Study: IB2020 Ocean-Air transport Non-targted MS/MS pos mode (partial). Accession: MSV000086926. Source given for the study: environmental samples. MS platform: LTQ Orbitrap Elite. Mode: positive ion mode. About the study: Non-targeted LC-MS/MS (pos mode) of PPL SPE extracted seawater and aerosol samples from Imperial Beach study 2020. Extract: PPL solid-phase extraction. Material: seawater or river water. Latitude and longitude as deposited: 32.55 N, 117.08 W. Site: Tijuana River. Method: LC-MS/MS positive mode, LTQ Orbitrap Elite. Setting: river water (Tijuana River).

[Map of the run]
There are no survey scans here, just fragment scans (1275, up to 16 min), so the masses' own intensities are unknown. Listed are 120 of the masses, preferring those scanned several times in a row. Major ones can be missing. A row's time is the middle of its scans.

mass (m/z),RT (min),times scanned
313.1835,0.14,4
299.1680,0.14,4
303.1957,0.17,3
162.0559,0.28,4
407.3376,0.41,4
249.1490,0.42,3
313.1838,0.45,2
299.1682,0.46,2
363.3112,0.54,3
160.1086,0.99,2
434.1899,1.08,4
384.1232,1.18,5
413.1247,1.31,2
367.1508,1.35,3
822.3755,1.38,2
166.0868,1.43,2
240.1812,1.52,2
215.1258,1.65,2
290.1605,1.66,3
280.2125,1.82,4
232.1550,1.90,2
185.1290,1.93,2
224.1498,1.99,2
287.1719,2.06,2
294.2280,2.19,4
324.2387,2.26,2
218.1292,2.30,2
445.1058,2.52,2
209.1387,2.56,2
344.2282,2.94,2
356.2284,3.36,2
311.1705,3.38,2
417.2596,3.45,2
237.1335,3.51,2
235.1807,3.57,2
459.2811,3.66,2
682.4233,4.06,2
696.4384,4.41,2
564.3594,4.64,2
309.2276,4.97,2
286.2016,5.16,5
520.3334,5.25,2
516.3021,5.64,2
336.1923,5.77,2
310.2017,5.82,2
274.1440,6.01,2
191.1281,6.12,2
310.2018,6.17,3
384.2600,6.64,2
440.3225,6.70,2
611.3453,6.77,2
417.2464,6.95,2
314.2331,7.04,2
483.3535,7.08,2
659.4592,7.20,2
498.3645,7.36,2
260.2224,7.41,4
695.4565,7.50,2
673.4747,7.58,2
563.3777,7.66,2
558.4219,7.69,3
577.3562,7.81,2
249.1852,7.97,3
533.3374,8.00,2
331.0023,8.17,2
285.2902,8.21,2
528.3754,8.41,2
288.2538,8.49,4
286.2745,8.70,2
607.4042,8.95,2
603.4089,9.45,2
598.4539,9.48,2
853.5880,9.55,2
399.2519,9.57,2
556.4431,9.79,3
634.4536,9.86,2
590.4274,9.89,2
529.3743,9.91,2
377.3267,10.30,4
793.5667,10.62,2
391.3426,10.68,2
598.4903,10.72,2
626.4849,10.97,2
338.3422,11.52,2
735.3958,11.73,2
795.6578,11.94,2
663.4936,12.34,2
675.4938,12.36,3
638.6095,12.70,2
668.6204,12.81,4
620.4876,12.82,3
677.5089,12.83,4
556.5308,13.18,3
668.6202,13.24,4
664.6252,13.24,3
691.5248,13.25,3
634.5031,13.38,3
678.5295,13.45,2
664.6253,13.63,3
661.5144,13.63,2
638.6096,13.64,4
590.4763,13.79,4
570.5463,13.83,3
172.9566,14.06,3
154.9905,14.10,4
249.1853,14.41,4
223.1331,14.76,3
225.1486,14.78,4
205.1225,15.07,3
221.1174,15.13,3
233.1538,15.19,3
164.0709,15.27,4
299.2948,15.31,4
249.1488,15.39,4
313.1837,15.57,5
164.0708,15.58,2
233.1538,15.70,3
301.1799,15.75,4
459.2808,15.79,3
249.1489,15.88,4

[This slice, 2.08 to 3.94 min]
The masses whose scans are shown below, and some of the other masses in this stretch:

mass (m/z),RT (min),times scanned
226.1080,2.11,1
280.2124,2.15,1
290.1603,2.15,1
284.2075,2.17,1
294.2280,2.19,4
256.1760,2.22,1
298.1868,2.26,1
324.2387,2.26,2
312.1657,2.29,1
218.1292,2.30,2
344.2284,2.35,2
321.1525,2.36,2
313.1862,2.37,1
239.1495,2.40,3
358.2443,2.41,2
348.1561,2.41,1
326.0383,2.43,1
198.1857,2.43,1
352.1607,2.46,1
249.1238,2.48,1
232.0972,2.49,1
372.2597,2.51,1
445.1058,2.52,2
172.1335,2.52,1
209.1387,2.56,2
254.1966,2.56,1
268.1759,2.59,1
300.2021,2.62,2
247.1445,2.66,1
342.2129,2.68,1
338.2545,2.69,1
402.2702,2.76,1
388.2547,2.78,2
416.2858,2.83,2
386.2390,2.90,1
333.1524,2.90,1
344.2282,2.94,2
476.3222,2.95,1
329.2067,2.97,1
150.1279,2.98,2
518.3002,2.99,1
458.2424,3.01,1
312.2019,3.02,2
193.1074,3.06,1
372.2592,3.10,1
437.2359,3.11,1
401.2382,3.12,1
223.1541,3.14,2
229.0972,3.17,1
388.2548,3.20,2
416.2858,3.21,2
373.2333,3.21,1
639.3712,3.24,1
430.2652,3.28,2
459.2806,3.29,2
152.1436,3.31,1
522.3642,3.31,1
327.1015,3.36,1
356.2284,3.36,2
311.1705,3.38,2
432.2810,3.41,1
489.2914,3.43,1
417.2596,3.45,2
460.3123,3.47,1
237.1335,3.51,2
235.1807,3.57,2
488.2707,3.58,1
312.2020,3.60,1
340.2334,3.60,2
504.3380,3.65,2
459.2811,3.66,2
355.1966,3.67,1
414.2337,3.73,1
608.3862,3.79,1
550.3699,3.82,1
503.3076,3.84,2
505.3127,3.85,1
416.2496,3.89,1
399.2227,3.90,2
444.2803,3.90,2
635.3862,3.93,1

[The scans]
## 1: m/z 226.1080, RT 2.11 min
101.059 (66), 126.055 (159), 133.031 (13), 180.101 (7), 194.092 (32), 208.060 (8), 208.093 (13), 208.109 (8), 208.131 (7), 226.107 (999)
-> Ion C11H16NO4+, likely [M+H]+ of C11H15NO4; structure open.
Peak formulas, by exact mass:
226.107 C11H16NO4+ precursor
180.101 C10H14NO2+ (loss of CH2O2)
126.055 C6H8NO2+ (loss of C5H8O2)
101.059 C5H9O2+ (loss of C6H7NO2)
Structure candidates for C11H15NO4 [M+H]+, most likely first:
5-(3-hydroxy-2-methyl-4-oxo-1-pyridinyl)pentanoic acid, Cc1c(O)c(=O)ccn1CCCCC(=O)O 0.14
Cc1c(O)c(=O)ccn1C1CCC(CO)O1 0.05
other 0.81

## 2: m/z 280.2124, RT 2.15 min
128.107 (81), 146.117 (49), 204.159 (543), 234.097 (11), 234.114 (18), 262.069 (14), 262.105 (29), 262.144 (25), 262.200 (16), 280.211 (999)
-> Ion C13H30NO5+, likely [M+H]+ of C13H29NO5; structure open. A better scan would help confirm this.
Peak formulas, by exact mass:
280.211 C13H30NO5+ precursor
204.159 C10H22NO3+ (loss of C3H8O2)
146.117 C7H16NO2+ (loss of C6H14O3)
128.107 C7H14NO+

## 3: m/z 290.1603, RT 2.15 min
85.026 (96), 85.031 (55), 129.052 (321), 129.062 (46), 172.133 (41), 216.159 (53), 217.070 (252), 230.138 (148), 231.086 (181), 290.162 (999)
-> Mass differences fit C3H9N to 231.086, C2H4O2 to 230.138, C2H2O3 to 216.159. Fragments with one fitting formula: 172.133 C9H18NO2+.

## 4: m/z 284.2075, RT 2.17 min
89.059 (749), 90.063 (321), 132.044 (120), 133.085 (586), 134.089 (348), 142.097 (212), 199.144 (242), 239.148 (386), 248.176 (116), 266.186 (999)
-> The ion is C12H30NO6+. A better scan would help confirm this.

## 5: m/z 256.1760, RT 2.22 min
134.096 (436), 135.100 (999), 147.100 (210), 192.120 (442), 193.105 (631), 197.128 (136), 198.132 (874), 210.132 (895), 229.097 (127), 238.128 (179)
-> No confident match or formula.

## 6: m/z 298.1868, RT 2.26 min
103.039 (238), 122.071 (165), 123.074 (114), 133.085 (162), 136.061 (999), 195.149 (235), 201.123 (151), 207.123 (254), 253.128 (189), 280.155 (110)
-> The ion is C12H28NO7+. A better scan would help confirm this.

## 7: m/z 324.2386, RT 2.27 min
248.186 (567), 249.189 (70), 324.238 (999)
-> Ion C15H34NO6+, likely [M+H]+ of C15H33NO6; structure open.
Peak formulas, by exact mass:
324.238 C15H34NO6+ precursor
248.186 C12H26NO4+ (loss of C3H8O2)
Structure candidates for C15H33NO6 [M+H]+, most likely first:
CC(O)COCCN(CCOCC(C)O)CCOCC(C)O 0.28
Tris(2-(2-methoxyethoxy)ethyl)amine, COCCOCCN(CCOCCOC)CCOCCOC 0.19
OCCCOCCN(CCOCCCO)CCOCCCO 0.11
CC(CO)OCCN(CCOC(C)CO)CCOC(C)CO 0.09
other 0.33

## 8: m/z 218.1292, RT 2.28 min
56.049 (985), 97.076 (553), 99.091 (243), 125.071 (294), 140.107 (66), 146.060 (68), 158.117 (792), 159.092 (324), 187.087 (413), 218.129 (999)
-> [M+H]+ of C12H15N3O, probably Noramidopyrine, CNc1c(C)n(C)n(-c2ccccc2)c1=O.
Peak formulas, by exact mass:
218.129 C12H16N3O+ precursor
187.087 C11H11N2O+ (loss of CH5N)
159.092 C10H11N2+ (loss of C2H5NO)
146.060 C9H8NO+ (loss of C3H8N2)
140.107 C8H14NO+ (loss of C4H2N2)
125.071 C6H9N2O+ (loss of C6H7N)
99.091 C5H11N2+ (loss of C7H5NO)
97.076 C5H9N2+ (loss of C7H7NO)
56.049 C3H6N+ (loss of C9H10N2O)
Structure candidates for C12H15N3O [M+H]+, most likely first:
Noramidopyrine, CNc1c(C)n(C)n(-c2ccccc2)c1=O 0.79
other 0.21

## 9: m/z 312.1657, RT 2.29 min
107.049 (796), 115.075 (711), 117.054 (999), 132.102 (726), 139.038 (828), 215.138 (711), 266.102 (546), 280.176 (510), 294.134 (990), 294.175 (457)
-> Tentative composition C12H26NO8+. A better scan would help confirm this.
Peak formulas, by exact mass:
139.038 C7H7O3+
117.054 C5H9O3+ (loss of C7H17NO5)
115.075 C6H11O2+ (loss of C6H15NO6)
107.049 C7H7O+

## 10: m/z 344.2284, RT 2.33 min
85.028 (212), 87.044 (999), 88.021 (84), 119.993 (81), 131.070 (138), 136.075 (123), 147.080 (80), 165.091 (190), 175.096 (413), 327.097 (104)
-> [M+NH4]+ of C14H30O8, probably heptaethylene glycol, OCCOCCOCCOCCOCCOCCOCCO. A better scan would help confirm this.
Peak formulas, by exact mass:
175.096 C8H15O4+
165.091 C10H13O2+
147.080 C10H11O+
131.070 C6H11O3+
87.044 C4H7O2+
85.028 C4H5O2+
Structure candidates for C14H30O8 [M+NH4]+, most likely first:
heptaethylene glycol, OCCOCCOCCOCCOCCOCCOCCO 0.73
other 0.27

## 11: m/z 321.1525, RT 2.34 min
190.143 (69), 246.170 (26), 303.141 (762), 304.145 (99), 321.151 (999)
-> Mass differences fit H2O to 303.141. Candidate ion formulas, none certain: C18H25O3S+ 0.32.

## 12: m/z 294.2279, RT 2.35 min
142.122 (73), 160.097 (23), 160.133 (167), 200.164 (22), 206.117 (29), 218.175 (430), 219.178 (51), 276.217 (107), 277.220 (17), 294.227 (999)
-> Ion C14H32NO5+, likely [M+H]+ of C14H31NO5; structure open.
Peak formulas, by exact mass:
294.227 C14H32NO5+ precursor
276.217 C14H30NO4+ (loss of H2O)
218.175 C11H24NO3+ (loss of C3H8O2)
200.164 C11H22NO2+
160.133 C8H18NO2+ (loss of C6H14O3)
160.097 C7H14NO3+
142.122 C8H16NO+

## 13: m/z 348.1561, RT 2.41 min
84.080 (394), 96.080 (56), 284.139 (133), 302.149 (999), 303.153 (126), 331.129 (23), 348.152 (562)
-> Ion C17H22N3O5+, likely [M+H]+ of C17H21N3O5; structure open.
Peak formulas, by exact mass:
348.152 C17H22N3O5+ precursor
302.149 C16H20N3O3+ (loss of CH2O2)
284.139 C16H18N3O2+ (loss of CH2O2 + H2O)
96.080 C6H10N+
84.080 C5H10N+

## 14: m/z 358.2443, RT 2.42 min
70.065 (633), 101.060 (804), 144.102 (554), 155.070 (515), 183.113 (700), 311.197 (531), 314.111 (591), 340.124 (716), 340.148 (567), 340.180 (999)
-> Tentative composition C15H36NO8+. A better scan would help confirm this.

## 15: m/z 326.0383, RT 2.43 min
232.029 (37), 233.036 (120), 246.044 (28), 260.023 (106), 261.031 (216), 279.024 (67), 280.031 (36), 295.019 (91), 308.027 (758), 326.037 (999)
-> [M+H]+ of C11H11N5O3S2, probably Urothion, CSc1c(C(O)CO)sc2nc3nc(N)[nH]c(=O)c3nc12.
Peak formulas, by exact mass:
326.037 C11H12N5O3S2+ precursor
308.027 C11H10N5O2S2+ (loss of H2O)
295.019 C10H9N5O2S2+•
280.031 C10H10N5OS2+ (loss of CH2O2)
261.031 C10H7N5O2S+•
260.023 C10H6N5O2S+
232.029 C9H6N5OS+ (loss of C2H6O2S)
Structure candidates for C11H11N5O3S2 [M+H]+, most likely first:
Urothion, CSc1c(C(O)CO)sc2nc3nc(N)[nH]c(=O)c3nc12 0.77
other 0.23

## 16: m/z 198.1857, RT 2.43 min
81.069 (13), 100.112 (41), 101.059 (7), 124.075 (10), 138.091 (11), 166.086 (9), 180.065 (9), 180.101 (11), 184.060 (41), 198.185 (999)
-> Ion C12H24NO+, likely [M+H]+ of C12H23NO; structure open.

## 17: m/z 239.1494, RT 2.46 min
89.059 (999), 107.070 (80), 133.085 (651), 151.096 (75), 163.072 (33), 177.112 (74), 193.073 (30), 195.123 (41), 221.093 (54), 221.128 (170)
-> [M+H]+ of C10H22O6, probably pentaethylene glycol, OCCOCCOCCOCCOCCO.
Peak formulas, by exact mass:
177.112 C8H17O4+ (*CCOCCOCCOCCO)
151.096 C6H15O4+ (*OCCOCCOCCO)
133.085 C6H13O3+ (*CCOCCOCCO)
107.070 C4H11O3+ (*OCCOCCO)
89.059 C4H9O2+ (*CCOCCO)
Structure candidates for C10H22O6 [M+H]+, most likely first:
pentaethylene glycol, OCCOCCOCCOCCOCCO 0.82
other 0.18

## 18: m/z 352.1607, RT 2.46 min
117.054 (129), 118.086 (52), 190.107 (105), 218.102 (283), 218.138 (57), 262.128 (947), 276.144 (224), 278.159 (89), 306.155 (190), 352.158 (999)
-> The ion is C14H26NO9+.
Peak formulas, by exact mass:
352.158 C14H26NO9+ precursor
306.155 C13H24NO7+ (loss of CH2O2)
278.159 C12H24NO6+ (loss of C2H2O3)
276.144 C12H22NO6+ (loss of C2H4O3)
262.128 C11H20NO6+ (loss of C3H6O3)
218.138 C10H20NO4+ (loss of C4H6O5)
218.102 C9H16NO5+ (loss of C5H10O4)
190.107 C8H16NO4+ (loss of C6H10O5)
118.086 C5H12NO2+
117.054 C5H9O3+

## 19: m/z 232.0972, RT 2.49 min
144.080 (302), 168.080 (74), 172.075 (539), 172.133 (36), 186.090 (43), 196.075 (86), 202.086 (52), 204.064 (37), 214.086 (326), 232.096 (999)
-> The ion is C13H14NO3+.
Peak formulas, by exact mass:
232.096 C13H14NO3+ precursor
214.086 C13H12NO2+ (loss of H2O)
204.064 C11H10NO3+ (loss of C2H4)
202.086 C12H12NO2+ (loss of CH2O)
196.075 C13H10NO+ (loss of 2 H2O)
186.090 C12H12NO+ (loss of CH2O2)
172.075 C11H10NO+ (loss of C2H4O2)
168.080 C12H10N+ (loss of CH2O2 + H2O)
144.080 C10H10N+ (loss of C3H4O3)

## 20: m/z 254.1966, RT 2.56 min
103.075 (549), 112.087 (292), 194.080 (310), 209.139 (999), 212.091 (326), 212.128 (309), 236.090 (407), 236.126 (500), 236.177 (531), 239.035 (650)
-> Tentative composition C11H28NO5+. A better scan would help confirm this.

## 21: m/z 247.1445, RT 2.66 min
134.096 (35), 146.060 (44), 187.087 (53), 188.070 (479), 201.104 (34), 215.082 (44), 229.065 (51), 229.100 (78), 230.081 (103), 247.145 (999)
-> Mass differences fit C3H9N to 188.070. Fragments with one fitting formula: 134.096 C9H12N+. Candidate ion formulas, none certain: C14H19N2O2+ 0.31.

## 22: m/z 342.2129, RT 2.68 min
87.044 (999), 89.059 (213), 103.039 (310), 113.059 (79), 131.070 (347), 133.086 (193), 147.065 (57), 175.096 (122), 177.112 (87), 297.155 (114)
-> Ion C14H32NO8+, likely [M+NH4]+ of C14H28O8; structure open.
Peak formulas, by exact mass:
177.112 C8H17O4+ (loss of C6H15NO4)
175.096 C8H15O4+
147.065 C6H11O4+
133.086 C6H13O3+
131.070 C6H11O3+
113.059 C6H9O2+
103.039 C4H7O3+
89.059 C4H9O2+
87.044 C4H7O2+
Structure candidates for C14H28O8 [M+NH4]+, most likely first:
CCOC(=O)COCCOCCOCCOCCOCCO 0.13
formylmethyl hexaethylene glycol, O=CCOCCOCCOCCOCCOCCOCCO 0.09
other 0.78

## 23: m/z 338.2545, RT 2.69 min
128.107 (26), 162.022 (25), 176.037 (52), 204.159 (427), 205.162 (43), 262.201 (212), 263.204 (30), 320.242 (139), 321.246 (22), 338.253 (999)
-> Ion C16H36NO6+, likely [M+H]+ of C16H35NO6; structure open.
Peak formulas, by exact mass:
338.253 C16H36NO6+ precursor
320.242 C16H34NO5+ (loss of H2O)
262.201 C13H28NO4+ (loss of C3H8O2)
204.159 C10H22NO3+ (loss of C6H14O3)
128.107 C7H14NO+

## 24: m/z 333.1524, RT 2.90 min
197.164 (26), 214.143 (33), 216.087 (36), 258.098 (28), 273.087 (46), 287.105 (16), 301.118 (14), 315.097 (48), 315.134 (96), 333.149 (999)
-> No annotation.

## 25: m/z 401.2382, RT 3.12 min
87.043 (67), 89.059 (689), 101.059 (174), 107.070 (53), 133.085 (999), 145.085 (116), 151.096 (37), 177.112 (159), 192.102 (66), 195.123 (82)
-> Ion C17H37O10+, likely [M+H]+ of C17H36O10; structure open.
Peak formulas, by exact mass:
195.123 C8H19O5+
177.112 C8H17O4+
145.085 C7H13O3+
133.085 C6H13O3+
107.070 C4H11O3+
101.059 C5H9O2+
89.059 C4H9O2+
87.043 C4H7O2+
Structure candidates for C17H36O10 [M+H]+, most likely first:
OCCOCCOCCOCCOCC(O)COCCOCCOCCO (in silico) 0.08
OCCOCCOCCOCCOCC(CO)OCCOCCOCCO (in silico) 0.03
other 0.89

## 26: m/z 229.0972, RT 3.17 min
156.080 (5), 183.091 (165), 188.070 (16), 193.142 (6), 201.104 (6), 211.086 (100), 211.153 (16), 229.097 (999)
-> Ion C13H13N2O2+, likely [M+H]+ of C13H12N2O2; structure open.
Peak formulas, by exact mass:
229.097 C13H13N2O2+ precursor
211.086 C13H11N2O+ (loss of H2O)
188.070 C11H10NO2+ (loss of C2H3N)
183.091 C12H11N2+ (loss of CH2O2)
Structure candidates for C13H12N2O2 [M+H]+, most likely first:
1,4,10,10a-tetrahydrophenazine-1-carboxylic acid, O=C(O)C1C=CCC2=Nc3ccccc3NC21 0.19
other 0.81

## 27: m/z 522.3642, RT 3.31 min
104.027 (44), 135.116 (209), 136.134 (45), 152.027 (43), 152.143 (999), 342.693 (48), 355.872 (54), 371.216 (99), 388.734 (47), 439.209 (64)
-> Fragments with one fitting formula: 152.143 C10H18N+, 135.116 C10H15+.

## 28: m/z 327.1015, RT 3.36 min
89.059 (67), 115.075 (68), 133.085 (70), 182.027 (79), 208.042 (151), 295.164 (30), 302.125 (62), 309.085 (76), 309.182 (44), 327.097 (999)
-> [M+H]+ of C14H18N2O5S, probably CN(C)S(=O)(=O)c1ccc2c(c1)CCN2C(=O)CCC(=O)O.
Peak formulas, by exact mass:
327.097 C14H19N2O5S+ precursor
208.042 C10H10NO2S+ (loss of C4H9NO3)
182.027 C8H8NO2S+ (loss of C6H11NO3)
133.085 C6H13O3+ (loss of C8H6N2O2S)
115.075 C6H11O2+
89.059 C4H9O2+
Structure candidates for C14H18N2O5S [M+H]+, most likely first:
CN(C)S(=O)(=O)c1ccc2c(c1)CCN2C(=O)CCC(=O)O 0.70
other 0.30

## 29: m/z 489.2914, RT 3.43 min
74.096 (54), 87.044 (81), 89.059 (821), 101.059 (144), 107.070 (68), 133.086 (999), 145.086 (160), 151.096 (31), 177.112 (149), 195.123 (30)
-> The ion is C21H45O12+.
Peak formulas, by exact mass:
177.112 C8H17O4+
145.086 C7H13O3+
133.086 C6H13O3+
107.070 C4H11O3+
101.059 C5H9O2+
89.059 C4H9O2+
87.044 C4H7O2+

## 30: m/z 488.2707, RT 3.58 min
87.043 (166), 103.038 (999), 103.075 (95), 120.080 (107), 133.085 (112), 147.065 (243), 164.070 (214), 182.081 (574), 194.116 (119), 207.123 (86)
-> The ion is C20H42NO12+.
Peak formulas, by exact mass:
194.116 C11H16NO2+
182.081 C9H12NO3+
164.070 C9H10NO2+
147.065 C6H11O4+
133.085 C6H13O3+
103.075 C5H11O2+
103.038 C4H7O3+
87.043 C4H7O2+

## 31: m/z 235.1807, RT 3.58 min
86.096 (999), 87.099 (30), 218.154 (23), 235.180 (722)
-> Ion C14H23N2O+, likely [M+H]+ of C14H22N2O; structure open.
Peak formulas, by exact mass:
235.180 C14H23N2O+ precursor
86.096 C5H12N+ (loss of C9H11NO)

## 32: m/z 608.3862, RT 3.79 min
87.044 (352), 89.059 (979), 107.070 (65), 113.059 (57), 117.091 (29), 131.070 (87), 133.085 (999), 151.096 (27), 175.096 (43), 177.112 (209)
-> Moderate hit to HO-PEG13-OH, OCCOCCOCCOCCOCCOCCOCCOCCOCCOCCOCCOCCOCCO; C26H54O14 as [M+NH4]+. The formula is firmer than the structure.
Peak formulas, by exact mass:
177.112 C8H17O4+
133.085 C6H13O3+
117.091 C6H13O2+
89.059 C4H9O2+
87.044 C4H7O2+

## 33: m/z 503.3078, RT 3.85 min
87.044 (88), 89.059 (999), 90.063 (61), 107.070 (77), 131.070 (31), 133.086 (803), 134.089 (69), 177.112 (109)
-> C22H46O12, seen as [M+H]+. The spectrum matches undecaethylene glycol, OCCOCCOCCOCCOCCOCCOCCOCCOCCOCCOCCO (MSI level 2).
Peak formulas, by exact mass:
177.112 C8H17O4+ (*CCOCCOCCOCCO)
133.086 C6H13O3+ (*CCOCCOCCO)
131.070 C6H11O3+
107.070 C4H11O3+ (*OCCOCCO)
89.059 C4H9O2+ (*CCOCCO)
87.044 C4H7O2+

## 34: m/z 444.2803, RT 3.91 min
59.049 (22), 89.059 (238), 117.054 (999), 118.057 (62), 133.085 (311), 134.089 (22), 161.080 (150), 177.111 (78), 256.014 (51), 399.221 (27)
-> Ion C19H42NO10+, likely [M+NH4]+ of C19H38O10; structure open.
Peak formulas, by exact mass:
177.111 C8H17O4+
161.080 C7H13O4+
133.085 C6H13O3+
117.054 C5H9O3+
89.059 C4H9O2+

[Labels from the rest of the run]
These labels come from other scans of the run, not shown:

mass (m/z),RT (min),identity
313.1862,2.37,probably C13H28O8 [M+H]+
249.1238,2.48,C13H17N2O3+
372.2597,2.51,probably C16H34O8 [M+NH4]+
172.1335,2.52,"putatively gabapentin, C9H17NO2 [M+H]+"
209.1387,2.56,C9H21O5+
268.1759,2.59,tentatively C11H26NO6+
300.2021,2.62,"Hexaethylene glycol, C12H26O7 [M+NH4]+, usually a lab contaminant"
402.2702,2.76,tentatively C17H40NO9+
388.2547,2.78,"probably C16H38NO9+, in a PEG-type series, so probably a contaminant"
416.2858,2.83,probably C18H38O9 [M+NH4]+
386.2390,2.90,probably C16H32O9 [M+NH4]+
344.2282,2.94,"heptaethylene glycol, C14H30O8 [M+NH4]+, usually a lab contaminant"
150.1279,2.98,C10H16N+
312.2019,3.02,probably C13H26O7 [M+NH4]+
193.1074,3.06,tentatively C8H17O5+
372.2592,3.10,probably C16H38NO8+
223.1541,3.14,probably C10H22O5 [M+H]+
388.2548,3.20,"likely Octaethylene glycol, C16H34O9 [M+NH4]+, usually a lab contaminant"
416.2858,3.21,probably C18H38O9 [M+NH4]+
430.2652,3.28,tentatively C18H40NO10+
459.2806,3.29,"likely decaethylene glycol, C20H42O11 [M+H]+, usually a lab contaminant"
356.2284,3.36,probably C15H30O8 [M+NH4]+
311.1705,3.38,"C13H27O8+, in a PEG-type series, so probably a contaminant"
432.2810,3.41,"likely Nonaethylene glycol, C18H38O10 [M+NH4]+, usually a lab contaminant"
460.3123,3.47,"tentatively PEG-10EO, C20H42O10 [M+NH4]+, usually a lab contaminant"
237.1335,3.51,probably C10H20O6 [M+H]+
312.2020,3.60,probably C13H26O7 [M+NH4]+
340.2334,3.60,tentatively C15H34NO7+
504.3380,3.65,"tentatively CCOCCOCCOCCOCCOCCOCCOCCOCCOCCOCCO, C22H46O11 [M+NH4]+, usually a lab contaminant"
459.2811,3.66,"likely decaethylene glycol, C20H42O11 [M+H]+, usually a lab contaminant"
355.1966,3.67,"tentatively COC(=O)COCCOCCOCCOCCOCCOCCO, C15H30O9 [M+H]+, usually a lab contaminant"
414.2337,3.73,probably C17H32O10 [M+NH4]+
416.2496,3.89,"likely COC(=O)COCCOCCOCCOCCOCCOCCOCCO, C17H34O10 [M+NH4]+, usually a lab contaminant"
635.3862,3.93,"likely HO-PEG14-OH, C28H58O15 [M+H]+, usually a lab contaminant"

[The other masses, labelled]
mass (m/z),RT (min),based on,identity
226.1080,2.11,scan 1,probably C11H15NO4 [M+H]+
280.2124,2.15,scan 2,probably C13H29NO5 [M+H]+
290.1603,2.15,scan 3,unlabelled
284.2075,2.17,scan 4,probably C12H30NO6+
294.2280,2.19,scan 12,probably C14H31NO5 [M+H]+
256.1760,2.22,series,"likely a PEG-type polymer or detergent, in a series with steps of C2H4O"
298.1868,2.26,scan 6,probably C12H28NO7+
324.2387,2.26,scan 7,probably C15H33NO6 [M+H]+
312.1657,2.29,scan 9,tentatively C12H26NO8+
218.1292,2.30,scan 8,"likely Noramidopyrine, C12H15N3O [M+H]+"
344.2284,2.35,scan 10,"likely heptaethylene glycol, C14H30O8 [M+NH4]+, usually a lab contaminant"
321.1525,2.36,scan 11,unlabelled
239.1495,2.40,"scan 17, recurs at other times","likely pentaethylene glycol, C10H22O6 [M+H]+, usually a lab contaminant (perhaps background, or a peak's tail)"
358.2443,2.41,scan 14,tentatively C15H36NO8+
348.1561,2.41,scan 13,probably C17H21N3O5 [M+H]+
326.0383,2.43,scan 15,"likely Urothion, C11H11N5O3S2 [M+H]+"
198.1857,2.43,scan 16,probably C12H23NO [M+H]+
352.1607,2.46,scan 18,C14H26NO9+
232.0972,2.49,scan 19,C13H14NO3+
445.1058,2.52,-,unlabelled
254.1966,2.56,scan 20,tentatively C11H28NO5+
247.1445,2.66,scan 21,unlabelled
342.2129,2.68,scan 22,probably C14H28O8 [M+NH4]+
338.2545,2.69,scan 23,probably C16H35NO6 [M+H]+
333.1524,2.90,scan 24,unlabelled
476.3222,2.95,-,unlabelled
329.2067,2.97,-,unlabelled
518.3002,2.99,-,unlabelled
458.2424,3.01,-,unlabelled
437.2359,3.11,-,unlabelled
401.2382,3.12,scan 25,probably C17H36O10 [M+H]+
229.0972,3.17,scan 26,probably C13H12N2O2 [M+H]+
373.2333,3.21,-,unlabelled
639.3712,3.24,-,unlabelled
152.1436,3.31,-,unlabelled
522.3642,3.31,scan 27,unlabelled
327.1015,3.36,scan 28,"likely CN(C)S(=O)(=O)c1ccc2c(c1)CCN2C(=O)CCC(=O)O, C14H18N2O5S [M+H]+"
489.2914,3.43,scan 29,C21H45O12+
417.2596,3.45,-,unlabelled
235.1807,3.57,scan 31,probably C14H22N2O [M+H]+
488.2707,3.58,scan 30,C20H42NO12+
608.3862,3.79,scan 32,"tentatively HO-PEG13-OH or an isomer, C26H54O14 [M+NH4]+, usually a lab contaminant"
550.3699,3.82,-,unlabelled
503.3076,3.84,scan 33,"putatively undecaethylene glycol, C22H46O12 [M+H]+, usually a lab contaminant"
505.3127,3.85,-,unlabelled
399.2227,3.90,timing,"probably [M+H]+ of the molecule that gives 416.2496 (likely COC(=O)COCCOCCOCCOCCOCCOCCOCCO), usually a lab contaminant"
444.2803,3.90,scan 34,probably C19H38O10 [M+NH4]+

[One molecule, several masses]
- At 3.89 min, 2 masses probably come from one molecule, likely COC(=O)COCCOCCOCCOCCOCCOCCOCCO (C17H34O10), usually a lab contaminant: 416.2496 [M+NH4]+ and 399.2227 [M+H]+.